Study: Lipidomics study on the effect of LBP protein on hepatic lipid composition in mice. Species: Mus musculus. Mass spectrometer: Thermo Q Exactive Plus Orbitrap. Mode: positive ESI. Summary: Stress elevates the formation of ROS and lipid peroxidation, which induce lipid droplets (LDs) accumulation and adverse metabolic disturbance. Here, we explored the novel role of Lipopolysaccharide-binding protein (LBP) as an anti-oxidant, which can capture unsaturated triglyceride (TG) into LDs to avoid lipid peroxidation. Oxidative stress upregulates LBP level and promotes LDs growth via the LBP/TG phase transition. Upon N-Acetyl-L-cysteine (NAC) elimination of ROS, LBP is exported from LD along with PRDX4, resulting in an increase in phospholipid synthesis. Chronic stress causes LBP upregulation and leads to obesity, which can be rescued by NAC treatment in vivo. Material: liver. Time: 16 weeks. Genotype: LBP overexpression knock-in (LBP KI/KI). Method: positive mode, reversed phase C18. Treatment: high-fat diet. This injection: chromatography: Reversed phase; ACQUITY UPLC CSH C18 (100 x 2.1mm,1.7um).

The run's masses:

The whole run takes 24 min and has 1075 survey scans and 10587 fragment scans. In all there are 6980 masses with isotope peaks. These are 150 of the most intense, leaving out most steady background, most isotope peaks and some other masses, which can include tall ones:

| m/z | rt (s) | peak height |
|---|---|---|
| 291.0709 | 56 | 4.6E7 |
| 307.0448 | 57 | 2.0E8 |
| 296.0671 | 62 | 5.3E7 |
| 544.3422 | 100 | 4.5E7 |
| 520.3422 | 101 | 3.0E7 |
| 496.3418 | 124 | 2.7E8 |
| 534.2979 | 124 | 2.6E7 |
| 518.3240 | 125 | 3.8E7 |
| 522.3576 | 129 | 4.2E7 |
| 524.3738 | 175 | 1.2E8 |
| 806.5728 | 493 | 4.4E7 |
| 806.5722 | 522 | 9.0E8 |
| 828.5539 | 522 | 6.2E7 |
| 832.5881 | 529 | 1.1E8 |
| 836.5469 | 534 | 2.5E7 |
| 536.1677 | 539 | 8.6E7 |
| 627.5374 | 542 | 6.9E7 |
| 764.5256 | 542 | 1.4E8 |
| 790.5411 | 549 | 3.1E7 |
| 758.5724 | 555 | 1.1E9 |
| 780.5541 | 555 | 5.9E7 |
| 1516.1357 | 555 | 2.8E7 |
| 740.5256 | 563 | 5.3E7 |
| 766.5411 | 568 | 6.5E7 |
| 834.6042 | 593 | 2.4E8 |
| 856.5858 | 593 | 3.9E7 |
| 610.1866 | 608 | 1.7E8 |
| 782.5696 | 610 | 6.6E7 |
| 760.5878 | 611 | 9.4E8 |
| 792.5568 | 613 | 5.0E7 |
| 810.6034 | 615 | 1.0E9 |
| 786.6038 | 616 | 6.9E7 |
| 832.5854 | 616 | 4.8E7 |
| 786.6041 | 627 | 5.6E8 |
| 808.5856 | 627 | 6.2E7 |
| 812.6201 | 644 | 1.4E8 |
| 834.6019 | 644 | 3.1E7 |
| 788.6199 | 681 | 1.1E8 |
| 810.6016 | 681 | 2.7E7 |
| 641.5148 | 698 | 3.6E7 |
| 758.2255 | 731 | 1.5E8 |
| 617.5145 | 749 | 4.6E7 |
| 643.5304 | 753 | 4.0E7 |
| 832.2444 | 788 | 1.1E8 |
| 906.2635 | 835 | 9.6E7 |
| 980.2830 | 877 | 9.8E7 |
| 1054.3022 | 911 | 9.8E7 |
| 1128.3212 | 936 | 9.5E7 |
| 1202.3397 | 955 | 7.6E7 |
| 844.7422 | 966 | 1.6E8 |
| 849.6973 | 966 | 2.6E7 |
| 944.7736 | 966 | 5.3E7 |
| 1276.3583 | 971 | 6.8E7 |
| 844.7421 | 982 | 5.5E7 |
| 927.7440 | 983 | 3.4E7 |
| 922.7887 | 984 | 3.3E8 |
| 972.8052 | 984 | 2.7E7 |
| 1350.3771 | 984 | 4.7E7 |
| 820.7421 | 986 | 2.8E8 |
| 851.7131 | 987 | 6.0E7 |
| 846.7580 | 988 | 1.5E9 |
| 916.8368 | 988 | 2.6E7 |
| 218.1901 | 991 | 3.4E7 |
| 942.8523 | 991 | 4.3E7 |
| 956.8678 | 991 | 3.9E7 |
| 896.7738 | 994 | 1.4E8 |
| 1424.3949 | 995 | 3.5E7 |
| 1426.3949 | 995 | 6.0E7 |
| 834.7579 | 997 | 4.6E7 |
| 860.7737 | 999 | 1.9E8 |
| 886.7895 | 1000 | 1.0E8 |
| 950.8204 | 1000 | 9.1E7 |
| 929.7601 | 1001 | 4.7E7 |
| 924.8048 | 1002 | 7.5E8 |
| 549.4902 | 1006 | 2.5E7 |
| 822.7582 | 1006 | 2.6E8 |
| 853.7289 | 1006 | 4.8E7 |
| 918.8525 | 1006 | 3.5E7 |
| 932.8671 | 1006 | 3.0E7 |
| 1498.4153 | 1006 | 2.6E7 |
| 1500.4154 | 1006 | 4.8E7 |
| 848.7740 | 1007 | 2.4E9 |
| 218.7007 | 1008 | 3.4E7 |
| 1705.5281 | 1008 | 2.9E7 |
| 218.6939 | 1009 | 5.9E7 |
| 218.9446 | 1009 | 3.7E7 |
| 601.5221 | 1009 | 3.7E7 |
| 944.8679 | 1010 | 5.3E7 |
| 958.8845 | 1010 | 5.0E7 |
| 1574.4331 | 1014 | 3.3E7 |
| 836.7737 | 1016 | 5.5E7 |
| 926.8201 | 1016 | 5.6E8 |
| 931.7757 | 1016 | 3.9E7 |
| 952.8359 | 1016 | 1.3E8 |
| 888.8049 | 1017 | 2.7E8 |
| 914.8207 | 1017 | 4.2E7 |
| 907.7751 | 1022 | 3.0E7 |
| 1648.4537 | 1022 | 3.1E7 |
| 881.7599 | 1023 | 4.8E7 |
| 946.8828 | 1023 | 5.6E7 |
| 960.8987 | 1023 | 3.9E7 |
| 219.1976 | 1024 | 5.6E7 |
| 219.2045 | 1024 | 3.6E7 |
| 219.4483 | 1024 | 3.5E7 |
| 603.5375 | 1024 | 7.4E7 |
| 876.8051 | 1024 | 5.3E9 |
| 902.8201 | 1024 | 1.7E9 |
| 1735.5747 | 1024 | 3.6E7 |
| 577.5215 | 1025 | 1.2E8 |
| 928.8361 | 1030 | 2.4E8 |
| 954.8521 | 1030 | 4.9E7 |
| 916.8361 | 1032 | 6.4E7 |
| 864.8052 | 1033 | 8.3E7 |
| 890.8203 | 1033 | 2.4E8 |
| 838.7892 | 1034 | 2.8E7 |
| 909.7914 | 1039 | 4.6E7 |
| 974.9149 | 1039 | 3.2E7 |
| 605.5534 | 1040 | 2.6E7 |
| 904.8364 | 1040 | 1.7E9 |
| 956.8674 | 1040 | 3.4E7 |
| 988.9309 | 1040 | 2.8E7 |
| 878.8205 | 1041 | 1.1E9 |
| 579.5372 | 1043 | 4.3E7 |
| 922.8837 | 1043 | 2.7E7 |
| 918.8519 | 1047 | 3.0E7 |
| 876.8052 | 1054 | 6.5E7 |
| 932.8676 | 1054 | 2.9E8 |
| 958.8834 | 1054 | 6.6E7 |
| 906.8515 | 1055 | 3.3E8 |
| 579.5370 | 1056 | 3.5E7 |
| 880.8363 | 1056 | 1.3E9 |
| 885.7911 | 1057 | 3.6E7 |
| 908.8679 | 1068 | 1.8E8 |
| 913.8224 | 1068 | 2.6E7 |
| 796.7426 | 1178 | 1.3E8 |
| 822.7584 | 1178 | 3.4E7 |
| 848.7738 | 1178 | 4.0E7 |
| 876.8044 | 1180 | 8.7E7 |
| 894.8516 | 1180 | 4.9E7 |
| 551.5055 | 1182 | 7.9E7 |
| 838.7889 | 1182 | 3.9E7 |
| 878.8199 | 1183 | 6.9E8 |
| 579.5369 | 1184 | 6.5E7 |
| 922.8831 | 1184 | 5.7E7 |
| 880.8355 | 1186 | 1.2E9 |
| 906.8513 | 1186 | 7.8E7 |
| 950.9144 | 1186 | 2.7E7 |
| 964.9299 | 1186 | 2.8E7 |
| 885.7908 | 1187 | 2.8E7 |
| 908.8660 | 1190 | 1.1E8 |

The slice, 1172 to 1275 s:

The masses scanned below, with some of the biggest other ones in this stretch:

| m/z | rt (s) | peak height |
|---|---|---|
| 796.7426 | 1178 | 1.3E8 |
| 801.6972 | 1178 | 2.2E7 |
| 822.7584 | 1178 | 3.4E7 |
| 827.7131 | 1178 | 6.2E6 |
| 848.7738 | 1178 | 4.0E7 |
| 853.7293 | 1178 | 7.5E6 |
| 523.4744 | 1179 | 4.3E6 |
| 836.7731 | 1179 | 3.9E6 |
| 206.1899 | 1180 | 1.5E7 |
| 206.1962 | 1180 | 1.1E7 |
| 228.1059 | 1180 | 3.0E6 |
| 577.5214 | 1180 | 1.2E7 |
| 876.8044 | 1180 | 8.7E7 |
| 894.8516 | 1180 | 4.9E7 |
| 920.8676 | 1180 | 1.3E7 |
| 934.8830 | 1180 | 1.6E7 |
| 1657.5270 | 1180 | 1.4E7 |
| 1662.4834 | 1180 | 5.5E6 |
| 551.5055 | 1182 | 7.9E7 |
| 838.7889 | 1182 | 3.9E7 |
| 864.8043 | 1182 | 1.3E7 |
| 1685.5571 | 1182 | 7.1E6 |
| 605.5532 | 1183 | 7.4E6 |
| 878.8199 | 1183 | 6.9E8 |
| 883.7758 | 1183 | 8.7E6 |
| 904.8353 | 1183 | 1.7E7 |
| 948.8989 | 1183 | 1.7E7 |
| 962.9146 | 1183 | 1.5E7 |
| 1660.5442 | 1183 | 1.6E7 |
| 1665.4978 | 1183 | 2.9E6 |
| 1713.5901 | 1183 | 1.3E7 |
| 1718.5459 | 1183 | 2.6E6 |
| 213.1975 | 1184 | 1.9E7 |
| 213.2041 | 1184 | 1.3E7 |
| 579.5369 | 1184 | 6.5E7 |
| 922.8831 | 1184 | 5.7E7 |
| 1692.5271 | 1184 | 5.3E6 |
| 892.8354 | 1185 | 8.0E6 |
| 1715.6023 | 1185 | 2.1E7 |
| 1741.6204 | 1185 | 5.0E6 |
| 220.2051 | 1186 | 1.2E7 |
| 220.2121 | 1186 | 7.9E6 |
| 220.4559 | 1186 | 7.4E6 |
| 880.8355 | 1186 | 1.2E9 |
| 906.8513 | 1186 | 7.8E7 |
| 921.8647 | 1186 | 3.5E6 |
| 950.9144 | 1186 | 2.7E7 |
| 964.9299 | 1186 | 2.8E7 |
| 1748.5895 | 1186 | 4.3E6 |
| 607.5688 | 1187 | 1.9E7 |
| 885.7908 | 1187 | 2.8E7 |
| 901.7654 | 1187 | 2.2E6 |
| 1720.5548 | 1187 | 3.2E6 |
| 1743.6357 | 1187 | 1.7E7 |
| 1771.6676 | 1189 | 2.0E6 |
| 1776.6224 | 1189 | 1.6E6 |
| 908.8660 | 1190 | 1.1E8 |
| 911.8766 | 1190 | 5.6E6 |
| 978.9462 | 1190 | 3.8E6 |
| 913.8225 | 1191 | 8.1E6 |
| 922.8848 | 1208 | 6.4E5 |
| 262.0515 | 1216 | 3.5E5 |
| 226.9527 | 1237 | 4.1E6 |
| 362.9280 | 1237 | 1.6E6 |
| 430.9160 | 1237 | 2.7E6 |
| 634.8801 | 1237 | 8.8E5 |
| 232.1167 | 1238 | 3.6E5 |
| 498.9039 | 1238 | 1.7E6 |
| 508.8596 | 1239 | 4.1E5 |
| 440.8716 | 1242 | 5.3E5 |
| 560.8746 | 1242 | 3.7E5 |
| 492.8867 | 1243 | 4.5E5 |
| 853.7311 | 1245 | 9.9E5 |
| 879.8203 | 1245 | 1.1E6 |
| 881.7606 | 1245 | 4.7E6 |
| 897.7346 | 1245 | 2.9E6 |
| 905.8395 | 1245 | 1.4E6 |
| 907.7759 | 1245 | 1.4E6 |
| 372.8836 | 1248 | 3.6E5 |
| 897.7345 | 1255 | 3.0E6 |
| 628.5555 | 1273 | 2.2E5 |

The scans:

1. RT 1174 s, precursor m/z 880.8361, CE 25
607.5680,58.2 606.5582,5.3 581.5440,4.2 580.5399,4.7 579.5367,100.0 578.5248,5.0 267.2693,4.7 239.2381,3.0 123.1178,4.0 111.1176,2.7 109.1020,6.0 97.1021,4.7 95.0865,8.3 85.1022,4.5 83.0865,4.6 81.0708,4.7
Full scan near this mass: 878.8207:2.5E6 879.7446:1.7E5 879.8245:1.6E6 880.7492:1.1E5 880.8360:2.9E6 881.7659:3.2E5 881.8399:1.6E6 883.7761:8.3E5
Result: [M+NH4]+ of TG 52:0, C55H106O6 (rule-based lipid annotation). Only the total of carbons and double bonds is known.
Peak formulas, by exact mass:
- 267.2693 C18H35O+
- 109.1020 C8H13+
- 97.1021 C7H13+
- 95.0865 C7H11+
- 85.1022 C6H13+
- 83.0865 C6H11+
- 81.0708 C6H9+

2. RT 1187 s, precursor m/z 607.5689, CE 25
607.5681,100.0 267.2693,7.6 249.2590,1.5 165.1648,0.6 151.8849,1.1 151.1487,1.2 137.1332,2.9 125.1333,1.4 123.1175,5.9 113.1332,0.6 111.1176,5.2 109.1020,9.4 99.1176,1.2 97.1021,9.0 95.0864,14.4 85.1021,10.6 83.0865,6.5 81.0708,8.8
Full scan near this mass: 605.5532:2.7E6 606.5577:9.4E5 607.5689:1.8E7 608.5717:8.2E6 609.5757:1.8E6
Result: The ion is C39H75O4+. Likely class: Glycerolipids.
Peak formulas, by exact mass:
- 607.5681 C39H75O4+ precursor
- 249.2590 C18H33+
- 165.1648 C12H21+
- 151.1487 C11H19+
- 137.1332 C10H17+
- 125.1333 C9H17+
- 123.1175 C9H15+
- 113.1332 C8H17+
- 111.1176 C8H15+
- 109.1020 C8H13+
- 99.1176 C7H15+
- 97.1021 C7H13+
- 95.0864 C7H11+
- 85.1021 C6H13+
- 83.0865 C6H11+
- 81.0708 C6H9+

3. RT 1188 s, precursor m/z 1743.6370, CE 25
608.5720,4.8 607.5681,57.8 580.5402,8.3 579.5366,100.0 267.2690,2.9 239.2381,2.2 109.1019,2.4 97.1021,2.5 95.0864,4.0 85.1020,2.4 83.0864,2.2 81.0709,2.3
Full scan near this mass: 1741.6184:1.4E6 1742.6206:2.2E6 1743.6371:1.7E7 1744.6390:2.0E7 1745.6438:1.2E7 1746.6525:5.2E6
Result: This mass peaks at the same time as that of scan 1, and the two masses fit one molecule, C55H106O6, as [M+NH4]+ there and [2M+NH4]+ here. The ion is then C110H216NO12+.

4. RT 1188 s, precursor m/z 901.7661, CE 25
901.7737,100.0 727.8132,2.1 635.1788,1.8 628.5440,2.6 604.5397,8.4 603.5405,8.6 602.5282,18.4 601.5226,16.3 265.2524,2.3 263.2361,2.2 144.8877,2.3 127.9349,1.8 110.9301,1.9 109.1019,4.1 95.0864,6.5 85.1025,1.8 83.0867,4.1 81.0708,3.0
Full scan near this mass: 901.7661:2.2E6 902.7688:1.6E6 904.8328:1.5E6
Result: This mass peaks at the same time as that of scan 1, and the two masses fit one molecule, C55H106O6, as [M+NH4]+ there and [M+K]+ here. So this ion is probably C55H106KO6+.

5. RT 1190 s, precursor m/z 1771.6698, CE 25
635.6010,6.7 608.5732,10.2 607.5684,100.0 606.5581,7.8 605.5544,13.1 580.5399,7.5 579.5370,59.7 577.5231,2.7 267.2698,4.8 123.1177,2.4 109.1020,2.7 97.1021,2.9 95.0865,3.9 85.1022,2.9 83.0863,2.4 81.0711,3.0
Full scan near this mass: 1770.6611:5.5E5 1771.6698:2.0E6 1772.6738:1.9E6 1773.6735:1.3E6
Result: The ion is C112H220NO12+. This ion alone may not settle the call. Much of the strong signal is not assigned to this ion.

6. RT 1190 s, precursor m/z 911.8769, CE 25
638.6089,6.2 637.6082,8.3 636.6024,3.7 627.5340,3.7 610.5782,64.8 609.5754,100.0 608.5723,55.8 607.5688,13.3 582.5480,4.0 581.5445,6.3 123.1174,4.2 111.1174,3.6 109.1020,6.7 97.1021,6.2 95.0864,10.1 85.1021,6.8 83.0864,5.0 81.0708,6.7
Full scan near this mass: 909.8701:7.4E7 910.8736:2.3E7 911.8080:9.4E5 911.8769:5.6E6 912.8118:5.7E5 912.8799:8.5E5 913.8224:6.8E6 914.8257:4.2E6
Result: The ion is C56H115N2O6+. This ion alone may not settle the call.

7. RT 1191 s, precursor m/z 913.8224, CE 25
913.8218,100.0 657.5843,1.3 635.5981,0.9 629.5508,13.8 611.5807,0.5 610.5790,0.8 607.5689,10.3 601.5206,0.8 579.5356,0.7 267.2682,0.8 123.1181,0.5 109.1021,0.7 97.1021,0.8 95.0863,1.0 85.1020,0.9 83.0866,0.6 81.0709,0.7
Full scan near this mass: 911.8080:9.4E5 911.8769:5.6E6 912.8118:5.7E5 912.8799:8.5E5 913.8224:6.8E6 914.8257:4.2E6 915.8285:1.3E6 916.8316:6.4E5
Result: Ion formula probably C57H110NaO6+.
Peak formulas, by exact mass:
- 913.8218 C57H110NaO6+ precursor
- 657.5843 C41H78NaO4+
- 635.5981 C39H80NaO4+
- 629.5508 C39H74NaO4+
- 601.5206 C37H70NaO4+
- 579.5356 C35H72NaO4+
- 109.1021 C8H13+
- 97.1021 C7H13+
- 95.0863 C7H11+
- 85.1020 C6H13+
- 83.0866 C6H11+
- 81.0709 C6H9+

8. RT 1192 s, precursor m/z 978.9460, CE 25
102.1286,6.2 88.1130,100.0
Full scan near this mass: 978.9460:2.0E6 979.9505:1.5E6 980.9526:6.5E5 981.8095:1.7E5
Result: The ion is C62H124NO6+. Likely class: Glycerolipids.

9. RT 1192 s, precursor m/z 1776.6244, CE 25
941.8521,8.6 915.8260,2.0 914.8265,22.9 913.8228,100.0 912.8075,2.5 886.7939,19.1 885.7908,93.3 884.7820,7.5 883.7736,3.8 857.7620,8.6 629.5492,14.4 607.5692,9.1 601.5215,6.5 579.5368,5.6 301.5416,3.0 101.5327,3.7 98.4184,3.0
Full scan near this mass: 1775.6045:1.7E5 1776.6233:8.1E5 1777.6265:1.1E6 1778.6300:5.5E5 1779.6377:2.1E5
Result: The ion is C112H216NaO12+. This ion alone may not settle the call. Much of the strong signal is not assigned to this ion.

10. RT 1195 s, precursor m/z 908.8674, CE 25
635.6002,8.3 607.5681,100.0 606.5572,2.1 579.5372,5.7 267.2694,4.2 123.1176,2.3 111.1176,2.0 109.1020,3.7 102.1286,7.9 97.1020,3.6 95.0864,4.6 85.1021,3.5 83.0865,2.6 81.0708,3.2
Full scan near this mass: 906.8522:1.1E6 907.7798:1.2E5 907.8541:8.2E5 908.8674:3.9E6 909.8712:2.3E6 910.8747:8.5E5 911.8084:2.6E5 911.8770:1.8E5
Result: triacylglycerol; TG 54:0; C57H110O6; [M+NH4]+. Only the total of carbons and double bonds is known.
Peak formulas, by exact mass:
- 635.6002 C41H79O4+
- 579.5372 C37H71O4+
- 267.2694 C18H35O+
- 102.1286 C6H16N+
- 95.0864 C7H11+

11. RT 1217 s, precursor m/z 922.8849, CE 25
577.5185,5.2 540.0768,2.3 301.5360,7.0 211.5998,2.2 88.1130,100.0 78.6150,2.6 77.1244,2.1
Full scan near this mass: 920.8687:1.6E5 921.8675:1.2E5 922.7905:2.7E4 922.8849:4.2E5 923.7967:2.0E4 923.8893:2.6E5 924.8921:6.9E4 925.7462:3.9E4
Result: Ion formula probably C58H116NO6+.

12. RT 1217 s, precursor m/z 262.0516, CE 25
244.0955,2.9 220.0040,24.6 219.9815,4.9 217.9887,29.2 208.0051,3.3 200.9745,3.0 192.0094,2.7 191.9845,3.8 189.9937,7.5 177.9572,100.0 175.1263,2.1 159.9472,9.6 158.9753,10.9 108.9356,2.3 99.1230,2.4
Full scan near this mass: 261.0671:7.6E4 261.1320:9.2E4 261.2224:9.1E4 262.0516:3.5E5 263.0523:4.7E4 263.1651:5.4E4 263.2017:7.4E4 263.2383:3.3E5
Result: Likely inorganic or metal-containing ion.

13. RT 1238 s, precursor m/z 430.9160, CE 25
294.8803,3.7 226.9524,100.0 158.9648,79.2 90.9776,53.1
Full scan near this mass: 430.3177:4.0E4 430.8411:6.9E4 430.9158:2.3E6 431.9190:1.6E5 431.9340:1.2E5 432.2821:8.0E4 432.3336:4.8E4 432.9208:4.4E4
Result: Likely salt cluster ion.

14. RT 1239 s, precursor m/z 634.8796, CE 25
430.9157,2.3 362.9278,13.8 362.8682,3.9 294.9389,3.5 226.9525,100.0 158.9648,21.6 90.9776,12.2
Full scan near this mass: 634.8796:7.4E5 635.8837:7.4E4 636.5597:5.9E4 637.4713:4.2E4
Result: Likely salt cluster ion.

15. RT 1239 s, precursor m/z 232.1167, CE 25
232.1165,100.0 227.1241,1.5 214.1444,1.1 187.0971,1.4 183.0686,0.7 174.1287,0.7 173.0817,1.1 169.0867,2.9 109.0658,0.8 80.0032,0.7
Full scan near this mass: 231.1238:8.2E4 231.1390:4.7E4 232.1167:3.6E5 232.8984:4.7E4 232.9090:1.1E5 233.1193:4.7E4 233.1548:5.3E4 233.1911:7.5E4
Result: Ion formula probably C8H19NNaO5+. This ion alone may not settle the call.

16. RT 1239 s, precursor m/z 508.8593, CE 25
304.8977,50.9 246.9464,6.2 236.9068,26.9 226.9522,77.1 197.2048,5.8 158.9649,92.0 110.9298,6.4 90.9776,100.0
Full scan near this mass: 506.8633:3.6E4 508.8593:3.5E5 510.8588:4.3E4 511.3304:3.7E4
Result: Likely inorganic or metal-containing ion.

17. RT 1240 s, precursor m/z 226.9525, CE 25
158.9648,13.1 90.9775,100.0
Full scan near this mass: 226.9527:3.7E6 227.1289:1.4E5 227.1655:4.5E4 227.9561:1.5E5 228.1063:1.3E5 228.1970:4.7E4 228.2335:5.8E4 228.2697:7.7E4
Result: Likely salt cluster ion.

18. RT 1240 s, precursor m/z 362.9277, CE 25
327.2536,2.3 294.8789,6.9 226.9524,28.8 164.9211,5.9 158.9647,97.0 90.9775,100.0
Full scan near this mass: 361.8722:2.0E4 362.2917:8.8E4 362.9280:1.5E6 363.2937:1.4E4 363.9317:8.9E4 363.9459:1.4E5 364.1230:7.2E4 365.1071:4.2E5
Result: Likely salt cluster ion.

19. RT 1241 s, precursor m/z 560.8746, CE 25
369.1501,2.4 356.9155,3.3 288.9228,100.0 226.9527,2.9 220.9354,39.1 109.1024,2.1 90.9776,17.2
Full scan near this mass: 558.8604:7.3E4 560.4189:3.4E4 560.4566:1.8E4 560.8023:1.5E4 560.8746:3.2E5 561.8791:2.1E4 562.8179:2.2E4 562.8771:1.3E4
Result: Likely inorganic or metal-containing ion.

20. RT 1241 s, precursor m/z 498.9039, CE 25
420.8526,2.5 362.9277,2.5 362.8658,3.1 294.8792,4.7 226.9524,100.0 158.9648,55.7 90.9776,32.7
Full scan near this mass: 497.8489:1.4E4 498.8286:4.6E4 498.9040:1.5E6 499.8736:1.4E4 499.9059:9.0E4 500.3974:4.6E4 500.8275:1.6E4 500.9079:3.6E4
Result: Likely salt cluster ion.

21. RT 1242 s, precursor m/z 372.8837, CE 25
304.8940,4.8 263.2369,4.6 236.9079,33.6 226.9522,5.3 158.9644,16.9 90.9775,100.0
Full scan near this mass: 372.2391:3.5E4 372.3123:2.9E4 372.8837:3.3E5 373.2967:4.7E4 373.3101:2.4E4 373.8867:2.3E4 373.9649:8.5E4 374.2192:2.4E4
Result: Likely inorganic or metal-containing ion.

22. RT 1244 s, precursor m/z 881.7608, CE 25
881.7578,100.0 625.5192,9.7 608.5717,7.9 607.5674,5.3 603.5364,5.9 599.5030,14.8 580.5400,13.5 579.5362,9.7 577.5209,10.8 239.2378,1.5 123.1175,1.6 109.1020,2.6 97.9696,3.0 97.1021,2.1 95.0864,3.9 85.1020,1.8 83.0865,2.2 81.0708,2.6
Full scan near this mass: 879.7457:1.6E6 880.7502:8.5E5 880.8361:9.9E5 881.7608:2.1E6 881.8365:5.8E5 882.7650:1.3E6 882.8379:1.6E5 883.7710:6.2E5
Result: Fragments with one fitting formula: 123.1175 C9H15+, 109.1020 C8H13+, 97.1021 C7H13+, 95.0864 C7H11+, 85.1020 C6H13+, 83.0865 C6H11+, 81.0708 C6H9+. No confident formula. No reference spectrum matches.

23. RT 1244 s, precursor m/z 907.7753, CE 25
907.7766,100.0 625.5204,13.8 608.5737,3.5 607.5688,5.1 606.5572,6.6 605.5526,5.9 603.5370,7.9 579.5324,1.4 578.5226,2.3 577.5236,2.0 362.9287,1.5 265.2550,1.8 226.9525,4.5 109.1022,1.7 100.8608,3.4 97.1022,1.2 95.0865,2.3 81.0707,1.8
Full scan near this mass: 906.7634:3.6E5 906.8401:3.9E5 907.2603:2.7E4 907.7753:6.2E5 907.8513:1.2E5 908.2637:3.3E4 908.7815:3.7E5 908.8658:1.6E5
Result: Ion formula probably C57H104NaO6+.
Peak formulas, by exact mass:
- 907.7766 C57H104NaO6+ precursor
- 625.5204 C39H70NaO4+
- 605.5526 C37H74NaO4+
- 603.5370 C37H72NaO4+
- 265.2550 C18H33O+
- 109.1022 C8H13+
- 97.1022 C7H13+
- 95.0865 C7H11+
- 81.0707 C6H9+

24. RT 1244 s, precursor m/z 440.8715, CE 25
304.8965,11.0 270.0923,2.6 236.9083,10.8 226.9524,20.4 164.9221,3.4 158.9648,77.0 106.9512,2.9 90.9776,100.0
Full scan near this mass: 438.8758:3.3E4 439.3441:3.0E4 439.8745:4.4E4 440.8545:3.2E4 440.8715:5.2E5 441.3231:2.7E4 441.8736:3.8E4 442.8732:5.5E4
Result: Likely inorganic or metal-containing ion.

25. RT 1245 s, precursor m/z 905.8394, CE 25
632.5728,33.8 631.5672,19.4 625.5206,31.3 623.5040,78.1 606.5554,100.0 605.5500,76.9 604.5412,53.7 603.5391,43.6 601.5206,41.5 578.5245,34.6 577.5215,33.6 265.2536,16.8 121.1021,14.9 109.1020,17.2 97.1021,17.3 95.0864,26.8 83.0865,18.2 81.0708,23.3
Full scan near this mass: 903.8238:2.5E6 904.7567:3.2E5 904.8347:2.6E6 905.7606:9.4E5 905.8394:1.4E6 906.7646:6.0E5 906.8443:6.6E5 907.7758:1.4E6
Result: The ion is C57H110NO6+. The selected precursor is its M+1 isotope peak.

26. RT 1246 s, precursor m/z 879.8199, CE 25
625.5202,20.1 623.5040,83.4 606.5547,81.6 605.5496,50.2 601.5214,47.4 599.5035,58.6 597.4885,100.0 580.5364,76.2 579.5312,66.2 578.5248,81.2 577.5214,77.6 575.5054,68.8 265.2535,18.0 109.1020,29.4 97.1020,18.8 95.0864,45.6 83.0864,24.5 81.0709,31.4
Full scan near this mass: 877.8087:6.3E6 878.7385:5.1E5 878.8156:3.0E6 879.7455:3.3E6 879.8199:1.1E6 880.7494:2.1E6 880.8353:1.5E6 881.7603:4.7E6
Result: Ion formula probably C54H107N2O6+. This ion alone may not settle the call. The spectrum may be mixed.
Peak formulas, by exact mass:
- 625.5202 C36H69N2O6+
- 605.5496 C34H73N2O6+
- 601.5214 C34H69N2O6+
- 599.5035 C34H67N2O6+
- 597.4885 C34H65N2O6+
- 580.5364 C36H70NO4+
- 575.5054 C32H67N2O6+
- 109.1020 C8H13+
- 97.1020 C7H13+
- 95.0864 C7H11+
- 83.0864 C6H11+
- 81.0709 C6H9+

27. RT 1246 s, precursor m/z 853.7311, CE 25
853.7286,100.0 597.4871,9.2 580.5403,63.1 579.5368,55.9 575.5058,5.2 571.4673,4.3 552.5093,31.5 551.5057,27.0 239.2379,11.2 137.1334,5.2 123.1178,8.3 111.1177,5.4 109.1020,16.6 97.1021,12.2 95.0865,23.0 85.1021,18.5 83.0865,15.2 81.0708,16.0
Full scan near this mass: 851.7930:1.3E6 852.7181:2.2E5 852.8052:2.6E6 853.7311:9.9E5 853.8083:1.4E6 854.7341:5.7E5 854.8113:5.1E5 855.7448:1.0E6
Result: Ion formula probably C53H98NaO6+. Likely class: Glycerolipids. The spectrum may be mixed.
Peak formulas, by exact mass:
- 853.7286 C53H98NaO6+ precursor
- 579.5368 C35H72NaO4+
- 239.2379 C16H31O+
- 137.1334 C10H17+
- 123.1178 C9H15+
- 111.1177 C8H15+
- 109.1020 C8H13+
- 97.1021 C7H13+
- 95.0865 C7H11+
- 85.1021 C6H13+
- 83.0865 C6H11+
- 81.0708 C6H9+

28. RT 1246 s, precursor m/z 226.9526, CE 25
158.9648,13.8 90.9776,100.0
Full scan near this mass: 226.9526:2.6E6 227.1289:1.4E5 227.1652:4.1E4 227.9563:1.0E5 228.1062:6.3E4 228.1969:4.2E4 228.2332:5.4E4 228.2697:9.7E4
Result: Likely salt cluster ion.

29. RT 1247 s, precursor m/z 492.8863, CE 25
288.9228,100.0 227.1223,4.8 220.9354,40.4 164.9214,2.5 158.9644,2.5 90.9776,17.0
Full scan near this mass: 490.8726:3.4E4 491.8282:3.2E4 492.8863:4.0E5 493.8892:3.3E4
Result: Likely inorganic or metal-containing ion.

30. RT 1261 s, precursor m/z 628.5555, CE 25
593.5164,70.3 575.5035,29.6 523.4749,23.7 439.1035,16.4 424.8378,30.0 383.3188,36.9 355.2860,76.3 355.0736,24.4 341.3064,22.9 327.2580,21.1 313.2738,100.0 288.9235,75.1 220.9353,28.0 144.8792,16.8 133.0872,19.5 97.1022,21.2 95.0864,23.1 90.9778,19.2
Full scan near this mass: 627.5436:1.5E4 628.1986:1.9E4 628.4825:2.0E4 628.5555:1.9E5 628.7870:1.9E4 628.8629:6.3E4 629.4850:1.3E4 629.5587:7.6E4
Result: Ion formula probably C37H74NO6+.

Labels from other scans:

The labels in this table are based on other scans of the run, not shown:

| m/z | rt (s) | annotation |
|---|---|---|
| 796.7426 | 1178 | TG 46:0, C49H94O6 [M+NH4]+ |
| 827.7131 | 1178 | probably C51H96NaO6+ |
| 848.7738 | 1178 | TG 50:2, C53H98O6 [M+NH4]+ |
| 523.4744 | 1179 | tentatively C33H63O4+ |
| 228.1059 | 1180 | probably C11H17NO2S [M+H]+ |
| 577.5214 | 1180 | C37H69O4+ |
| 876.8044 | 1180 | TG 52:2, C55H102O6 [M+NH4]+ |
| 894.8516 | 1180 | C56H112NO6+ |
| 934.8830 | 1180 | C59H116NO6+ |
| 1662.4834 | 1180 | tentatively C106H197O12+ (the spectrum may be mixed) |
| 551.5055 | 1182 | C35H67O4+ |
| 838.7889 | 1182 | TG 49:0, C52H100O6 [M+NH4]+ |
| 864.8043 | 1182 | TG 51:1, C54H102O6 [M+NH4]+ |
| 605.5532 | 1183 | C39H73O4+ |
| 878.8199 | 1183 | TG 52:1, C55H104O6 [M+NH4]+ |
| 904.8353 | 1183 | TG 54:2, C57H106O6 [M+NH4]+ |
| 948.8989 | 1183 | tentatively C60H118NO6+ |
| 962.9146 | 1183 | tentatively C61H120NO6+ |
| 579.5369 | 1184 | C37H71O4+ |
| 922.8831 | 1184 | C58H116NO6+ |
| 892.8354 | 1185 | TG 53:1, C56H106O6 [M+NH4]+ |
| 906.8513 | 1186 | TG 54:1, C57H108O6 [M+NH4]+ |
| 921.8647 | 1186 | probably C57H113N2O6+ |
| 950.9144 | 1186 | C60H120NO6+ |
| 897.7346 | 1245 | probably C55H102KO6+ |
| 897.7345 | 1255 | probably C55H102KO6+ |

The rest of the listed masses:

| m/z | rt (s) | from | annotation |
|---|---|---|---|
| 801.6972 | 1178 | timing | probably [M+Na]+ of the molecule that gives 796.7426 (TG 46:0) |
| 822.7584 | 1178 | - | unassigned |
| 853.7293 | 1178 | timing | probably [M+Na]+ of the molecule that gives 848.7738 (TG 50:2) |
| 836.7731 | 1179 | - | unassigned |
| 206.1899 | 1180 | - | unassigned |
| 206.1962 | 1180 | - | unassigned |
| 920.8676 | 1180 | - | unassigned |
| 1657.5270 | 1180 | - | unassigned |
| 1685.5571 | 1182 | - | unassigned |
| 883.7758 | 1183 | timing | probably [M+Na]+ of the molecule that gives 878.8199 (TG 52:1) |
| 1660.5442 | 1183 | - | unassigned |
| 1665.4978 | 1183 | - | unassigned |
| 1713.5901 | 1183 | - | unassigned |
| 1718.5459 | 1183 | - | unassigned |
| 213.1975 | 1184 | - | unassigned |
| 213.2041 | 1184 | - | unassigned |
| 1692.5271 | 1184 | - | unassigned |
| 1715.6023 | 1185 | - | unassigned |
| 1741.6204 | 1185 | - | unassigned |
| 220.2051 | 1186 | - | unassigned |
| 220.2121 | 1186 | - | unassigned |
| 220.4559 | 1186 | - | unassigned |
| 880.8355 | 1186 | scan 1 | TG 52:0, C55H106O6 [M+NH4]+ |
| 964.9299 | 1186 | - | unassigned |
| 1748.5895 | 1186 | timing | probably [2M+Na]+ of the molecule that gives 880.8355 (TG 52:0) |
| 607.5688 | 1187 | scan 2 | C39H75O4+ |
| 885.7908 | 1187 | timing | probably [M+Na]+ of the molecule that gives 880.8355 (TG 52:0) |
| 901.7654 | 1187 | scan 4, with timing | probably [M+K]+ of the molecule that gives 880.8355 (TG 52:0) |
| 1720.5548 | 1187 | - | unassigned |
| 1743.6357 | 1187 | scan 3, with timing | probably [2M+NH4]+ of the molecule that gives 880.8355 (TG 52:0) |
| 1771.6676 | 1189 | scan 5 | probably C112H220NO12+ (the spectrum may be mixed) |
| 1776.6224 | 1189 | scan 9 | probably C112H216NaO12+ (the spectrum may be mixed) |
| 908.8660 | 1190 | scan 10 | TG 54:0, C57H110O6 [M+NH4]+ |
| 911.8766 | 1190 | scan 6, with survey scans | probably an isotope peak of 908.8660, and not the ion that its scan alone suggests |
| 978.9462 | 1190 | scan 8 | C62H124NO6+ |
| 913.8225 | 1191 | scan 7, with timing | probably [M+Na]+ of the molecule that gives 908.8660 (TG 54:0) |
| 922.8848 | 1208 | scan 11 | tentatively C58H116NO6+ |
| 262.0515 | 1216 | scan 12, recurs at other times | probably an inorganic or metal-containing ion (perhaps background, or a peak's tail) |
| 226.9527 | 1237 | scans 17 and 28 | probably a salt cluster ion |
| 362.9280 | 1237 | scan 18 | probably a salt cluster ion |
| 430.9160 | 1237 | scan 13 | probably a salt cluster ion |
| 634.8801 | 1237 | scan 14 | probably a salt cluster ion |
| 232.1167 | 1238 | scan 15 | tentatively C8H19NNaO5+ |
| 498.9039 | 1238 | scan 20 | probably a salt cluster ion |
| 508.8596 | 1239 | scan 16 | probably an inorganic or metal-containing ion |
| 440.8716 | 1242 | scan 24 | probably an inorganic or metal-containing ion |
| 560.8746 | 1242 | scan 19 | probably an inorganic or metal-containing ion |
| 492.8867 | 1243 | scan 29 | probably an inorganic or metal-containing ion |
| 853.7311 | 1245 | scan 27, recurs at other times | tentatively C53H98NaO6+ (the spectrum may be mixed) (perhaps background, or a peak's tail) |
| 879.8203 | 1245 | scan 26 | tentatively C54H107N2O6+ (the spectrum may be mixed) |
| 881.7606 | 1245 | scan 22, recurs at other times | unassigned (perhaps background, or a peak's tail) |
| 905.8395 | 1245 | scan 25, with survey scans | probably an isotope peak of 904.8351 |
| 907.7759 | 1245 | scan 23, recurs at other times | tentatively C57H104NaO6+ (perhaps background, or a peak's tail) |
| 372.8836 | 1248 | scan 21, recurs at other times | probably an inorganic or metal-containing ion (perhaps background, or a peak's tail) |
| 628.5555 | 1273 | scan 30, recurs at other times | tentatively C37H74NO6+ (perhaps background, or a peak's tail) |

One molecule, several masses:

- At 1178 s, 2 masses probably come from one molecule, TG 46:0 (C49H94O6): 796.7426 [M+NH4]+ and 801.6972 [M+Na]+.
- At 1178 s, 2 masses probably come from one molecule, TG 50:2 (C53H98O6): 848.7738 [M+NH4]+ and 853.7293 [M+Na]+.
- At 1183 s, 2 masses probably come from one molecule, TG 52:1 (C55H104O6): 878.8199 [M+NH4]+ and 883.7758 [M+Na]+.
- At 1186 s, 5 masses probably come from one molecule, TG 52:0 (C55H106O6): 880.8355 [M+NH4]+, 885.7908 [M+Na]+, 901.7654 [M+K]+, 1748.5895 [2M+Na]+ and 1743.6357 [2M+NH4]+.
- At 1190 s, 2 masses probably come from one molecule, TG 54:0 (C57H110O6): 908.8660 [M+NH4]+ and 913.8225 [M+Na]+.